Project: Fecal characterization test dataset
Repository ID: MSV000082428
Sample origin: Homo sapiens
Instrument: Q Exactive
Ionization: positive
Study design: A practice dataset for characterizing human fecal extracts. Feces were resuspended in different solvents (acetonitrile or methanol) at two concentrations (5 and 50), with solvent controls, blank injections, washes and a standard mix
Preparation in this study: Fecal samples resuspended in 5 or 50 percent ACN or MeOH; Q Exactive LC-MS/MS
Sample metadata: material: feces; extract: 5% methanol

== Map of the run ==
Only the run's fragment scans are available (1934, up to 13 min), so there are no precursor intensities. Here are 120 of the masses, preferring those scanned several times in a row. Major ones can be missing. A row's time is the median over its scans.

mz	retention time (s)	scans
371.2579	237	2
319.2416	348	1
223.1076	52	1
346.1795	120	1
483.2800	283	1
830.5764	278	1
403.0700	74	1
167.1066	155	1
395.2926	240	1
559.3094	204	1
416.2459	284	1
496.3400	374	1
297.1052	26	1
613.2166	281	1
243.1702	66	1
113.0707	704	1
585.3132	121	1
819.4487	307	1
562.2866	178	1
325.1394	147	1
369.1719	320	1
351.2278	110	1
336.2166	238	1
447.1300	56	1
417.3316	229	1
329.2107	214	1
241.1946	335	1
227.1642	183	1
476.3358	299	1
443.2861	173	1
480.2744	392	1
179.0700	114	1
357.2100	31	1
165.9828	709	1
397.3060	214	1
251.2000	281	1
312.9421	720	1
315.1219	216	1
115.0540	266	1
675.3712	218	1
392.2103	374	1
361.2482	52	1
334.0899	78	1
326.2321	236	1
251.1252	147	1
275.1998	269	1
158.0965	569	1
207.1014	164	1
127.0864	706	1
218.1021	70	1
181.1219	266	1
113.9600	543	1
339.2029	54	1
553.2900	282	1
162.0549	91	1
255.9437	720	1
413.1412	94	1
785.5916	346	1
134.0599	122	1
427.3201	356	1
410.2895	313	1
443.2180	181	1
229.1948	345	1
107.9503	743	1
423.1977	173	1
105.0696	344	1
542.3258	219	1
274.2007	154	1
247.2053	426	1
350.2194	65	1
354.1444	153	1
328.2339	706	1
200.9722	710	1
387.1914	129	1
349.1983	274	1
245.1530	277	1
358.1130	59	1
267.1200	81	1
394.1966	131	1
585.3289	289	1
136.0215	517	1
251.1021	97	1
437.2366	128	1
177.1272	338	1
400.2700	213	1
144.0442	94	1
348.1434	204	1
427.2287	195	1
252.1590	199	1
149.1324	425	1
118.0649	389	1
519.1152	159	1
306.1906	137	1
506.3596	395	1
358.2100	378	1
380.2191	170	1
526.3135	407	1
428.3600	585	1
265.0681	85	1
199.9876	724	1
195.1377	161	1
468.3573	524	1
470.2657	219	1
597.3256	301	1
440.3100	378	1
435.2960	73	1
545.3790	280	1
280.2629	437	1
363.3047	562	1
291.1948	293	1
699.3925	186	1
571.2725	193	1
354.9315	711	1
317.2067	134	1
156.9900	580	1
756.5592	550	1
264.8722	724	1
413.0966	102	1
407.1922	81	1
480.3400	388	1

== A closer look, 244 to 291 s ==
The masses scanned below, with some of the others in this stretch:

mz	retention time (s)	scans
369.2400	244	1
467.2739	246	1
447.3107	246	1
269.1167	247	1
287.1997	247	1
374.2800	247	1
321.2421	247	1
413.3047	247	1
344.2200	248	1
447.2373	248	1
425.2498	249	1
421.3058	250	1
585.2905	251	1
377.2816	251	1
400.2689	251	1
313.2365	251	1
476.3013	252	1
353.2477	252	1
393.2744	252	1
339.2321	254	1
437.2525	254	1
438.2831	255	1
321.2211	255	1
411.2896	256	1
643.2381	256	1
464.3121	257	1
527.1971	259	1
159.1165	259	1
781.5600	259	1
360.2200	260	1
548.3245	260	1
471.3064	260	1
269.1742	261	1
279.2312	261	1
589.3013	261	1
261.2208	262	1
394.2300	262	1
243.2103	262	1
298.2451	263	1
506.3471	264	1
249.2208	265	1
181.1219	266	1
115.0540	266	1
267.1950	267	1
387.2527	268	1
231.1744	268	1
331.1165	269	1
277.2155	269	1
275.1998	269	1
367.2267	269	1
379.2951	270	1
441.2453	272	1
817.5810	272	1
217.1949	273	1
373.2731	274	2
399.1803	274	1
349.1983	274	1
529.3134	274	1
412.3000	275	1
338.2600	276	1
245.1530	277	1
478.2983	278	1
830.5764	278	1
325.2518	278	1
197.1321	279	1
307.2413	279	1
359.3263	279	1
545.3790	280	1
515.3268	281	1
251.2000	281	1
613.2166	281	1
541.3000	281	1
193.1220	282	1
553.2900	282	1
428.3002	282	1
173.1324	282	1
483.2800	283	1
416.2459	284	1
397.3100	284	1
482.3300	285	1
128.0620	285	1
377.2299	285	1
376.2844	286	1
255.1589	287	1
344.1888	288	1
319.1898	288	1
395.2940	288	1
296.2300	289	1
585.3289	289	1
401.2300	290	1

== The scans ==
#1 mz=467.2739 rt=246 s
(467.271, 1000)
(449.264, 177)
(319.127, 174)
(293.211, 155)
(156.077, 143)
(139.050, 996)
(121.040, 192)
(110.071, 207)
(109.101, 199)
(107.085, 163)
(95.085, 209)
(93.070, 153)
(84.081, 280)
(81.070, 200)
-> Mass differences fit H2O to 449.264. By mass alone: 156.077 C6H10N3O2+, 139.050 C6H7N2O2+, 110.071 C5H8N3+, 109.101 C8H13+, 107.085 C8H11+, 95.085 C7H11+, 93.070 C7H9+, 84.081 C5H10N+, 81.070 C6H9+. Possible markers: 110.071 (histidine immonium), 84.081 (lysine or pipecolate immonium). No formula scored well. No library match.

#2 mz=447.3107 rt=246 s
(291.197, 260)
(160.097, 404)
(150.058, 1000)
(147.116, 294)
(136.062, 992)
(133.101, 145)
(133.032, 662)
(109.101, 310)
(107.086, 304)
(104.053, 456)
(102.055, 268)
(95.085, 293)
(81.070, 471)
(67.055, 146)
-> Best ion formula, uncertain: C27H43O5+. The call may need more than this one scan.

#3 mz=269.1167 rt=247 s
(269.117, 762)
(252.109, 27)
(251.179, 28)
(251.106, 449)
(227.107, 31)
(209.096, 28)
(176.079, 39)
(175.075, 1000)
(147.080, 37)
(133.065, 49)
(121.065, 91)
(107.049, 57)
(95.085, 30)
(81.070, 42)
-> Composition C17H17O3+; not identified further. (p = 1.00).
Annotated peaks:
- 269.117 = C17H17O3+ precursor
- 251.106 = C17H15O2+
- 175.075 = C11H11O2+
- 133.065 = C9H9O+
- 121.065 = C8H9O+
- 107.049 = C7H7O+
- 81.070 = C6H9+

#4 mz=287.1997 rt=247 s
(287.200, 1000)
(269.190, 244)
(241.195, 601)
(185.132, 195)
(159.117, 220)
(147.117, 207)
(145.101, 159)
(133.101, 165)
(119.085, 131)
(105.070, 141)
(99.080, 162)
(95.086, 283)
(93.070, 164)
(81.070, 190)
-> Composition C19H27O2+; not identified further. (p = 1.00).
Annotated peaks:
- 287.200 = C19H27O2+ precursor
- 269.190 = C19H25O+
- 241.195 = C18H25+
- 185.132 = C14H17+
- 159.117 = C12H15+
- 147.117 = C11H15+
- 145.101 = C11H13+
- 133.101 = C10H13+
- 119.085 = C9H11+
- 105.070 = C8H9+
- 99.080 = C6H11O+
- 95.086 = C7H11+
- 93.070 = C7H9+
- 81.070 = C6H9+

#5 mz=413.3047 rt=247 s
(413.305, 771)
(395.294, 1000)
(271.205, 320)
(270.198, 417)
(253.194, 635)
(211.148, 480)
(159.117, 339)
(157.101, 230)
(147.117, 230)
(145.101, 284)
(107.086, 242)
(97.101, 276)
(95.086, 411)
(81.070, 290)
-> Level 3: related to the [M+H-2H2O]+ ion of Anhydroscymnol, CC(CCC1OCC1CO)C1CCC2C3C(O)CC4CC(O)CCC4(C)C3CC(O)C12C, with -H2 (-2.0157 Da). Ion formula C27H41O3+. The formula is firmer than the structure.
Annotated peaks:
- 413.305 = C27H41O3+ precursor
- 395.294 = C27H39O2+
- 271.205 = C19H27O+
- 253.194 = C19H25+
- 211.148 = C16H19+
- 159.117 = C12H15+
- 157.101 = C12H13+
- 147.117 = C11H15+
- 145.101 = C11H13+
- 107.086 = C8H11+

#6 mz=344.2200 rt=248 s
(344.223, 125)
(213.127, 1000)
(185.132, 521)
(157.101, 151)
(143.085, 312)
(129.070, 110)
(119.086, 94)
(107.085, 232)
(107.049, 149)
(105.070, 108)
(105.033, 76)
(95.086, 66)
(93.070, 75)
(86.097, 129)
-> Composition C21H30NO3+; not identified further. (p = 0.93).
Annotated peaks:
- 344.223 = C21H30NO3+ precursor
- 213.127 = C15H17O+
- 185.132 = C14H17+
- 157.101 = C12H13+
- 143.085 = C11H11+
- 129.070 = C10H9+
- 119.086 = C9H11+
- 107.085 = C8H11+
- 107.049 = C7H7O+
- 105.070 = C8H9+
- 105.033 = C7H5O+
- 95.086 = C7H11+
- 93.070 = C7H9+
- 86.097 = C5H12N+

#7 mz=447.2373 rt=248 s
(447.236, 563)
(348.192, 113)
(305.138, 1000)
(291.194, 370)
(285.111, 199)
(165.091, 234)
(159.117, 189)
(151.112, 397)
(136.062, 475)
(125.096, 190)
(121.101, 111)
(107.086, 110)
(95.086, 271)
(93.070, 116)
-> Composition C25H35O7+; not identified further. (p = 0.91).
Annotated peaks:
- 447.236 = C25H35O7+ precursor
- 348.192 = C20H28O5+•
- 305.138 = C17H21O5+
- 285.111 = C17H17O4+
- 165.091 = C10H13O2+
- 159.117 = C12H15+
- 151.112 = C10H15O+
- 125.096 = C8H13O+
- 121.101 = C9H13+
- 107.086 = C8H11+
- 95.086 = C7H11+
- 93.070 = C7H9+

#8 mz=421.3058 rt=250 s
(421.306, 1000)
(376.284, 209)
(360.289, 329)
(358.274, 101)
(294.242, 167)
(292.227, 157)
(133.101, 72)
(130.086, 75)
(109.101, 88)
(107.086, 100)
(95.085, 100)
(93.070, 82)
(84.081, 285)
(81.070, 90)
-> Ion C24H41N2O4+, likely [M+H]+ of C24H40N2O4; structure open. (p = 0.70).
Annotated peaks:
- 421.306 = C24H41N2O4+ precursor
- 376.284 = C23H38NO3+
- 360.289 = C23H38NO2+
- 358.274 = C23H36NO2+
- 294.242 = C18H32NO2+
- 292.227 = C18H30NO2+
- 133.101 = C10H13+
- 130.086 = C6H12NO2+
- 109.101 = C8H13+
- 107.086 = C8H11+
- 95.085 = C7H11+
- 93.070 = C7H9+
- 84.081 = C5H10N+
- 81.070 = C6H9+

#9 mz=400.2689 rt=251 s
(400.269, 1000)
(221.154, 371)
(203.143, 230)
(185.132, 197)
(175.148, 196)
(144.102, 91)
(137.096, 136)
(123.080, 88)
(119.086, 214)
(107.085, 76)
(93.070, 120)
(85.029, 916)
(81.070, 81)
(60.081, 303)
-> Level 3: CAR 14:2;O2 | C21H37NO6 | [M+H]+. The places of the oxygens and of any double bond are not determined.
Annotated peaks:
- 400.269 = C21H38NO6+ precursor
- 221.154 = C14H21O2+
- 203.143 = C14H19O+
- 185.132 = C14H17+
- 175.148 = C13H19+
- 144.102 = C7H14NO2+
- 137.096 = C9H13O+
- 123.080 = C8H11O+
- 119.086 = C9H11+
- 107.085 = C8H11+
- 93.070 = C7H9+
- 85.029 = C4H5O2+
- 81.070 = C6H9+
- 60.081 = C3H10N+

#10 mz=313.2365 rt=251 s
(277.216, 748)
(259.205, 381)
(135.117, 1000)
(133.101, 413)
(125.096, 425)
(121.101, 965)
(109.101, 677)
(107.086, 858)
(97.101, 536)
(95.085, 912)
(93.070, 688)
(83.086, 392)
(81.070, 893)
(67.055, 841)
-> Composition C18H33O4+; not identified further. (p = 1.00).
Annotated peaks:
- 277.216 = C18H29O2+
- 259.205 = C18H27O+
- 135.117 = C10H15+
- 133.101 = C10H13+
- 125.096 = C8H13O+
- 121.101 = C9H13+
- 109.101 = C8H13+
- 107.086 = C8H11+
- 97.101 = C7H13+
- 95.085 = C7H11+
- 93.070 = C7H9+
- 83.086 = C6H11+
- 81.070 = C6H9+
- 67.055 = C5H7+

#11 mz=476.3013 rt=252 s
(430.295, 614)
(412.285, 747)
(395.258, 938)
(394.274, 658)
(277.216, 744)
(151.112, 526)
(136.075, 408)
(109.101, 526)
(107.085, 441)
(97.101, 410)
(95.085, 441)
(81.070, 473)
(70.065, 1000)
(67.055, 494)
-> Mass differences fit CH2O2 + H2O to 412.285. Tentative formulas, best first: C27H42NO6+ 0.84. If C27H42NO6+: fragment formulas: 430.295 C26H40NO4+, 412.285 C26H38NO3+, 395.258 C26H35O3+, 394.274 C26H36NO2+, 277.216 C18H29O2+, 151.112 C10H15O+, 136.075 C8H10NO+, 109.101 C8H13+, 107.085 C8H11+, 97.101 C7H13+, 95.085 C7H11+, 81.070 C6H9+, 70.065 C4H8N+, 67.055 C5H7+. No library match.

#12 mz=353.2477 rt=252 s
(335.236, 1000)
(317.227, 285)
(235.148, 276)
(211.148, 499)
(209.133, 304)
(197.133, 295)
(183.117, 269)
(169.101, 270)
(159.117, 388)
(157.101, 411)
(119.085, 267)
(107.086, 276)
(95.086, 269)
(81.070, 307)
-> Composition C24H33O2+; not identified further. (p = 0.99). Likely class: Steroids and steroid derivatives. Possibly formed in the source.
Annotated peaks:
- 335.236 = C24H31O+
- 317.227 = C24H29+
- 235.148 = C18H19+
- 211.148 = C16H19+
- 209.133 = C16H17+
- 197.133 = C15H17+
- 183.117 = C14H15+
- 169.101 = C13H13+
- 159.117 = C12H15+
- 157.101 = C12H13+
- 119.085 = C9H11+
- 107.086 = C8H11+
- 95.086 = C7H11+
- 81.070 = C6H9+

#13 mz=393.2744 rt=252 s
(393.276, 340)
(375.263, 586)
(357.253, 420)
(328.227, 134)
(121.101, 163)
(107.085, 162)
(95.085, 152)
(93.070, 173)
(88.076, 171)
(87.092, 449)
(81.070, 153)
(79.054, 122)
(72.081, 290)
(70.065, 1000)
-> Composition C22H37N2O4+; not identified further. (p = 0.98).
Annotated peaks:
- 393.276 = C22H37N2O4+ precursor
- 375.263 = C22H35N2O3+
- 357.253 = C22H33N2O2+
- 328.227 = C21H30NO2+
- 121.101 = C9H13+
- 107.085 = C8H11+
- 95.085 = C7H11+
- 93.070 = C7H9+
- 88.076 = C4H10NO+
- 87.092 = C4H11N2+
- 81.070 = C6H9+
- 79.054 = C6H7+
- 72.081 = C4H10N+
- 70.065 = C4H8N+

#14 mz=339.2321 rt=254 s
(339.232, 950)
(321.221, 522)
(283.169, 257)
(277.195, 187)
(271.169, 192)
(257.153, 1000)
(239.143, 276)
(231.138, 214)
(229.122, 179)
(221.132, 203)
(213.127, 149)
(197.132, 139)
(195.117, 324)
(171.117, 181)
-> Best ion formula, uncertain: C23H31O2+. (p = 0.81).
Annotated peaks:
- 339.232 = C23H31O2+ precursor
- 321.221 = C23H29O+
- 283.169 = C19H23O2+
- 277.195 = C21H25+
- 271.169 = C18H23O2+
- 257.153 = C17H21O2+
- 239.143 = C17H19O+
- 231.138 = C15H19O2+
- 229.122 = C15H17O2+
- 221.132 = C17H17+
- 213.127 = C15H17O+
- 197.132 = C15H17+
- 195.117 = C15H15+
- 171.117 = C13H15+

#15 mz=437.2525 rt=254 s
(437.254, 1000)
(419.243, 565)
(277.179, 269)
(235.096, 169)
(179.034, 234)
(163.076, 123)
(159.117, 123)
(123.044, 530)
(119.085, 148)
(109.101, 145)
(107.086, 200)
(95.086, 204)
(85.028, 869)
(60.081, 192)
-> Mass differences fit H2O to 419.243. By mass alone: 159.117 C12H15+, 123.044 C7H7O2+, 119.085 C9H11+, 109.101 C8H13+, 107.086 C8H11+, 95.086 C7H11+, 85.028 C4H5O2+, 60.081 C3H10N+. Possible markers: 85.028 (the acylcarnitine marker). No formula scored well. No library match.

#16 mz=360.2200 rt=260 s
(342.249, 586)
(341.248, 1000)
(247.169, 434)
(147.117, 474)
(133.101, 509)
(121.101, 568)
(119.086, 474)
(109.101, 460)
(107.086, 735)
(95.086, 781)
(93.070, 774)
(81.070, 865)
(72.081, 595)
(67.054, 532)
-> By mass alone: 147.117 C11H15+, 133.101 C10H13+, 121.101 C9H13+, 119.086 C9H11+, 109.101 C8H13+, 107.086 C8H11+, 95.086 C7H11+, 93.070 C7H9+, 81.070 C6H9+, 72.081 C4H10N+, 67.054 C5H7+. No formula scored well. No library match.

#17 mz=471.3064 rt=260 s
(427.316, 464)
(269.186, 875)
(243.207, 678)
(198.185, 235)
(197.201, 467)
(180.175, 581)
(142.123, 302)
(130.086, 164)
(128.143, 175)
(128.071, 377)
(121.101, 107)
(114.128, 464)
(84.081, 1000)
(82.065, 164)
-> Mass differences fit CO2 to 427.316. By mass alone: 142.123 C8H16NO+, 130.086 C6H12NO2+, 128.143 C8H18N+, 128.071 C6H10NO2+, 121.101 C9H13+, 114.128 C7H16N+, 84.081 C5H10N+, 82.065 C5H8N+. Possible markers: 84.081 (lysine or pipecolate immonium). Tentative formulas, best first: C24H43N2O7+ 0.49. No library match.

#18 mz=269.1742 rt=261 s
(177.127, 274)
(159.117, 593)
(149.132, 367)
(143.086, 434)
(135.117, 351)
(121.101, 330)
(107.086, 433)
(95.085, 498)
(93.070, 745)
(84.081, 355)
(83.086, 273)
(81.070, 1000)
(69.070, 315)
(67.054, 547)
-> By mass alone: 149.132 C11H17+, 135.117 C10H15+, 121.101 C9H13+, 107.086 C8H11+, 95.085 C7H11+, 93.070 C7H9+, 84.081 C5H10N+, 83.086 C6H11+, 81.070 C6H9+, 69.070 C5H9+, 67.054 C5H7+. Possible markers: 84.081 (lysine or pipecolate immonium). No formula scored well. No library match.

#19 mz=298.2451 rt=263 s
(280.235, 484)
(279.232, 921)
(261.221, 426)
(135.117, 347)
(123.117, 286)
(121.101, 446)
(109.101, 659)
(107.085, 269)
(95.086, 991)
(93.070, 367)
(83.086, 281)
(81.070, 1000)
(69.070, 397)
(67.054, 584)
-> Best ion formula, uncertain: C18H33O3+. The selected precursor is its M+1 isotope peak. (p = 0.59)

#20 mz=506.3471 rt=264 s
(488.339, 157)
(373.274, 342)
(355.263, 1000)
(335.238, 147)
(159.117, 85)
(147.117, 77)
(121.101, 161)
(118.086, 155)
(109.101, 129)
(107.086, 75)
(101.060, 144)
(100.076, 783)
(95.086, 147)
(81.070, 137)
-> Best ion formula, uncertain: C29H48NO6+. (p = 0.90). Likely class: Steroids and steroid derivatives.
Annotated peaks:
- 373.274 = C24H37O3+
- 355.263 = C24H35O2+
- 159.117 = C12H15+
- 147.117 = C11H15+
- 121.101 = C9H13+
- 118.086 = C5H12NO2+
- 109.101 = C8H13+
- 107.086 = C8H11+
- 101.060 = C5H9O2+
- 100.076 = C5H10NO+
- 95.086 = C7H11+
- 81.070 = C6H9+

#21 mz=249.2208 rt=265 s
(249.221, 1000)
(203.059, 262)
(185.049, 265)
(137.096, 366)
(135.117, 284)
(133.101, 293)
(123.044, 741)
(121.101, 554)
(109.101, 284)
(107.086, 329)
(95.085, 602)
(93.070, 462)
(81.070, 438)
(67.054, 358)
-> Composition C17H29O+; not identified further. (p = 1.00).
Annotated peaks:
- 249.221 = C17H29O+ precursor
- 137.096 = C9H13O+
- 135.117 = C10H15+
- 133.101 = C10H13+
- 121.101 = C9H13+
- 109.101 = C8H13+
- 107.086 = C8H11+
- 95.085 = C7H11+
- 93.070 = C7H9+
- 81.070 = C6H9+
- 67.054 = C5H7+

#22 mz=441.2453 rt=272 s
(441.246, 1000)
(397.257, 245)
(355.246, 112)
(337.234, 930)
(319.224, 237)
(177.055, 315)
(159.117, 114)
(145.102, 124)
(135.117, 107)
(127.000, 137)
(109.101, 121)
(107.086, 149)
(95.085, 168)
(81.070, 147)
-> Ion C21H38NaO8+, likely [M+Na]+ of C21H38O8; structure open. (p = 0.77).
Annotated peaks:
- 441.246 = C21H38NaO8+ precursor
- 397.257 = C20H38NaO6+
- 355.246 = C18H36NaO5+
- 337.234 = C18H34NaO4+
- 319.224 = C18H32NaO3+
- 177.055 = C10H9O3+
- 159.117 = C12H15+
- 145.102 = C11H13+
- 135.117 = C10H15+
- 127.000 = C3H4NaO4+
- 109.101 = C8H13+
- 107.086 = C8H11+
- 95.085 = C7H11+
- 81.070 = C6H9+

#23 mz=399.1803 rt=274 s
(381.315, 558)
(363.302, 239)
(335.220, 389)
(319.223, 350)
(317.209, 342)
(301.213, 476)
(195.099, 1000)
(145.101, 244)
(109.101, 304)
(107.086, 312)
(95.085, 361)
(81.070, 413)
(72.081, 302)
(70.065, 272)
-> Mass differences fit SO3 to 319.223. By mass alone: 145.101 C11H13+, 109.101 C8H13+, 107.086 C8H11+, 95.085 C7H11+, 81.070 C6H9+, 72.081 C4H10N+, 70.065 C4H8N+. Possible markers: 70.065 (proline immonium). No formula scored well. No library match.

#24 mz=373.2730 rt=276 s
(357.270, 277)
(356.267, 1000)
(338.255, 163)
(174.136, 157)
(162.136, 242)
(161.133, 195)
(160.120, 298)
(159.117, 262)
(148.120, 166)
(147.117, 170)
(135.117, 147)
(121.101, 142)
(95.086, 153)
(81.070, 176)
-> Best ion formula, uncertain: C24H37O3+. Some main peaks are unassigned, so the spectrum may be mixed.

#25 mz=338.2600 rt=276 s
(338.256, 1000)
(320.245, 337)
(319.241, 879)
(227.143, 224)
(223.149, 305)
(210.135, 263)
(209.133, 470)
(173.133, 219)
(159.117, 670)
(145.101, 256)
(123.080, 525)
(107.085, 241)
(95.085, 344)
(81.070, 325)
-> By mass alone: 173.133 C13H17+, 159.117 C12H15+, 145.101 C11H13+, 123.080 C8H11O+, 107.085 C8H11+, 95.085 C7H11+, 81.070 C6H9+. No formula scored well. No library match.

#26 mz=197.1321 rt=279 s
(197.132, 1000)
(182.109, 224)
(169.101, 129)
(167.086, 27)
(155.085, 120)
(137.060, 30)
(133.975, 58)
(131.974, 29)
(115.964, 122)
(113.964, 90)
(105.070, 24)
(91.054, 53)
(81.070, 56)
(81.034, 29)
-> Best ion formula, uncertain: C15H17+. (p = 0.76).
Annotated peaks:
- 197.132 = C15H17+ precursor
- 182.109 = C14H14+•
- 169.101 = C13H13+
- 167.086 = C13H11+
- 155.085 = C12H11+
- 105.070 = C8H9+
- 91.054 = C7H7+
- 81.070 = C6H9+

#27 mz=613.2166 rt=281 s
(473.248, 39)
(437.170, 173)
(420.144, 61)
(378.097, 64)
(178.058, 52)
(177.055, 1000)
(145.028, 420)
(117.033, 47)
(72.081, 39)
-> Best ion formula, uncertain: C34H33N2O9+. (p = 0.63).
Annotated peaks:
- 437.170 = C24H25N2O6+
- 420.144 = C24H22NO6+
- 378.097 = C21H16NO6+
- 177.055 = C10H9O3+
- 145.028 = C9H5O2+
- 117.033 = C8H5O+

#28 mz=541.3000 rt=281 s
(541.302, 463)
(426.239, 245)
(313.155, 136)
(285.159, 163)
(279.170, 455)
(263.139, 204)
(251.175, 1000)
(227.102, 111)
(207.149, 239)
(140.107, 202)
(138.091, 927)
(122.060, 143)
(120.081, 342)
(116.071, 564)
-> Ion C29H41N4O6+, likely [M+H]+ of C29H40N4O6; structure open. (p = 0.73).
Annotated peaks:
- 541.302 = C29H41N4O6+ precursor
- 426.239 = C24H32N3O4+
- 313.155 = C18H21N2O3+
- 285.159 = C17H21N2O2+
- 279.170 = C15H23N2O3+
- 263.139 = C14H19N2O3+
- 251.175 = C14H23N2O2+
- 227.102 = C10H15N2O4+
- 207.149 = C12H19N2O+
- 140.107 = C8H14NO+
- 138.091 = C8H12NO+
- 122.060 = C7H8NO+
- 120.081 = C8H10N+
- 116.071 = C5H10NO2+

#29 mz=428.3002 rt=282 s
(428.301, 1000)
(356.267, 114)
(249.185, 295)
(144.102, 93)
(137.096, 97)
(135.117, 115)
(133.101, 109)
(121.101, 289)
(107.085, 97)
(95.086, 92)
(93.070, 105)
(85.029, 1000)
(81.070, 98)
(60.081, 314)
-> acylcarnitine; CAR 16:2;O2; C23H41NO6; [M+H]+. The places of the oxygens and of any double bond are not determined.
Annotated peaks:
- 428.301 = C23H42NO6+ precursor
- 249.185 = C16H25O2+
- 144.102 = C7H14NO2+
- 137.096 = C9H13O+
- 135.117 = C10H15+
- 133.101 = C10H13+
- 121.101 = C9H13+
- 107.085 = C8H11+
- 95.086 = C7H11+
- 93.070 = C7H9+
- 85.029 = C4H5O2+
- 81.070 = C6H9+
- 60.081 = C3H10N+

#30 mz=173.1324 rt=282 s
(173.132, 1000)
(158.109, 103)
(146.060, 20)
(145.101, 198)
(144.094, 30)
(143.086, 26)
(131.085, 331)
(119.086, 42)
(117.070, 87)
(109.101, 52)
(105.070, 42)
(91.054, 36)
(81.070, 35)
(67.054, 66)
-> Composition C13H17+; not identified further. (p = 1.00).
Annotated peaks:
- 173.132 = C13H17+ precursor
- 158.109 = C12H14+•
- 145.101 = C11H13+
- 143.086 = C11H11+
- 131.085 = C10H11+
- 119.086 = C9H11+
- 117.070 = C9H9+
- 109.101 = C8H13+
- 105.070 = C8H9+
- 91.054 = C7H7+
- 81.070 = C6H9+
- 67.054 = C5H7+

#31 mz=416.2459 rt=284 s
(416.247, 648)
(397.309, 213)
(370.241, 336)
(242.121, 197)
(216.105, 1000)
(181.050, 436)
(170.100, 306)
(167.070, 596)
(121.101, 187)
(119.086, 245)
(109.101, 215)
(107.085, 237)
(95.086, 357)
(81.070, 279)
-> Best formula C21H37NO5S as [M+H]+; not identified further.
Annotated peaks:
- 416.247 = C21H38NO5S+ precursor
- 370.241 = C20H36NO3S+
- 242.121 = C12H20NO2S+
- 216.105 = C10H18NO2S+
- 181.050 = C9H9O4+
- 170.100 = C9H16NS+
- 167.070 = C9H11O3+
- 121.101 = C9H13+
- 119.086 = C9H11+
- 109.101 = C8H13+
- 107.085 = C8H11+
- 95.086 = C7H11+
- 81.070 = C6H9+

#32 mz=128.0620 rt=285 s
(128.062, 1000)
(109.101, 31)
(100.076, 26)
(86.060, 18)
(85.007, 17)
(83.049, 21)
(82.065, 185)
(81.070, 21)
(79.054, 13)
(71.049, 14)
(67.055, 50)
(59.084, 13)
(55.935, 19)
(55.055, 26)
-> No formula scored well. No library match.

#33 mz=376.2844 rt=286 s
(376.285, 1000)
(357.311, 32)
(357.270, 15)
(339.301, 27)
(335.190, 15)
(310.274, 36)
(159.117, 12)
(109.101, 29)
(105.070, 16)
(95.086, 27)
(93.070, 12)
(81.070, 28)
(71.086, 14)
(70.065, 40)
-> Best ion formula, uncertain: C23H38NO3+. (p = 0.78).
Annotated peaks:
- 376.285 = C23H38NO3+ precursor
- 310.274 = C19H36NO2+
- 159.117 = C12H15+
- 109.101 = C8H13+
- 105.070 = C8H9+
- 95.086 = C7H11+
- 93.070 = C7H9+
- 81.070 = C6H9+
- 71.086 = C5H11+
- 70.065 = C4H8N+

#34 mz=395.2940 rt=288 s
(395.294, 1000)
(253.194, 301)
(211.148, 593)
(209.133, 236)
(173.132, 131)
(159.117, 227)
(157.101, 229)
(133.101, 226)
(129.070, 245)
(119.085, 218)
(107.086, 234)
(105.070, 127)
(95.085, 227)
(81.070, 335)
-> By mass alone: 173.132 C13H17+, 159.117 C12H15+, 157.101 C12H13+, 133.101 C10H13+, 129.070 C10H9+, 119.085 C9H11+, 107.086 C8H11+, 105.070 C8H9+, 95.085 C7H11+, 81.070 C6H9+. No formula scored well. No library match.

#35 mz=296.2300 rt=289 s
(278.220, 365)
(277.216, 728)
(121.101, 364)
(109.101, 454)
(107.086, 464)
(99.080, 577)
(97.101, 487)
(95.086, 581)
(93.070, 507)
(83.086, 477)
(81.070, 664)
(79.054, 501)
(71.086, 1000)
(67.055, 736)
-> Composition C18H31O3+; not identified further. The selected precursor is its M+1 isotope peak. (p = 0.92)

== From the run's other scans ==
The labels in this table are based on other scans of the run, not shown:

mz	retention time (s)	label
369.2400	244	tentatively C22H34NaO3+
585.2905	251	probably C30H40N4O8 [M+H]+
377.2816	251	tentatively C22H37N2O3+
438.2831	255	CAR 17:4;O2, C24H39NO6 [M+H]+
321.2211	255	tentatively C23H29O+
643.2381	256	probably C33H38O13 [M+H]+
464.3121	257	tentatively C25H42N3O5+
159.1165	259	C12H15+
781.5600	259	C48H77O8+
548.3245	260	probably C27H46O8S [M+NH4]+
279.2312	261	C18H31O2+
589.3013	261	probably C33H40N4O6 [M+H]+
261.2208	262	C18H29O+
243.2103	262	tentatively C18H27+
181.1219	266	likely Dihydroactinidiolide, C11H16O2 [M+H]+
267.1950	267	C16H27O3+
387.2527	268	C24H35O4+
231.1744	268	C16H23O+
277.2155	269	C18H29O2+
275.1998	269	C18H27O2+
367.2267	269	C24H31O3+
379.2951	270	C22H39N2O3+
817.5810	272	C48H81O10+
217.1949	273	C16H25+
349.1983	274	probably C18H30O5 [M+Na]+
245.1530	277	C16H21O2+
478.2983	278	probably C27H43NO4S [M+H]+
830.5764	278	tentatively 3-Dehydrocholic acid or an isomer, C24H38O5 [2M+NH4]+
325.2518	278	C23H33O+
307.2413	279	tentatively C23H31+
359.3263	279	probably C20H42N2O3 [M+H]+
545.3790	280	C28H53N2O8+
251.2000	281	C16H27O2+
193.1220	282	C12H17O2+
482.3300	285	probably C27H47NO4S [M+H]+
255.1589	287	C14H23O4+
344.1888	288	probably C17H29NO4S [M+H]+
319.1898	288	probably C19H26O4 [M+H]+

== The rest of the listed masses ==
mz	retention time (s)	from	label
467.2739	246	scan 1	not assigned
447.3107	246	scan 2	tentatively C27H43O5+
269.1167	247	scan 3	C17H17O3+
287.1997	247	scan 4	C19H27O2+
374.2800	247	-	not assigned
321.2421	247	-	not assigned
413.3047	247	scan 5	C27H41O3+
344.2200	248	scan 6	C21H30NO3+
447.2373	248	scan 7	C25H35O7+
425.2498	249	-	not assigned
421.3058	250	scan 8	probably C24H40N2O4 [M+H]+
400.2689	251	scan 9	CAR 14:2;O2, C21H37NO6 [M+H]+
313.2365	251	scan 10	C18H33O4+
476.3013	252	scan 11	not assigned
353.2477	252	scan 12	C24H33O2+
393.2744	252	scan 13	C22H37N2O4+
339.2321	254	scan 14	tentatively C23H31O2+
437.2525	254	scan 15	not assigned
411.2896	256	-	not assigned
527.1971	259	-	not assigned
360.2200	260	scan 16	not assigned
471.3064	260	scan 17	not assigned
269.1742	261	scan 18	not assigned
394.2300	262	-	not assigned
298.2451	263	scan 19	perhaps an isotope peak of C18H33O3+
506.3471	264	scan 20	tentatively C29H48NO6+
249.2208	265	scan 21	C17H29O+
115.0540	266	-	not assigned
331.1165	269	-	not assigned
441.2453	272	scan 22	probably C21H38O8 [M+Na]+
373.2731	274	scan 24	tentatively C24H37O3+ (the spectrum may be mixed)
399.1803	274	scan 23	not assigned
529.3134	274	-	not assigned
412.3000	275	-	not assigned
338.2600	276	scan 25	not assigned
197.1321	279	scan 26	tentatively C15H17+
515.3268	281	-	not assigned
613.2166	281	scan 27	tentatively C34H33N2O9+
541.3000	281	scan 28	probably C29H40N4O6 [M+H]+
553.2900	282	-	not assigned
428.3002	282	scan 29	CAR 16:2;O2, C23H41NO6 [M+H]+
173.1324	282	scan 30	C13H17+
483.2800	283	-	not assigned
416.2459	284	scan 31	probably C21H37NO5S [M+H]+
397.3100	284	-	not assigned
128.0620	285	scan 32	not assigned
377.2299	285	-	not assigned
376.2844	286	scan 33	tentatively C23H38NO3+
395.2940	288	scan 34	not assigned
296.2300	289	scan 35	perhaps an isotope peak of C18H31O3+
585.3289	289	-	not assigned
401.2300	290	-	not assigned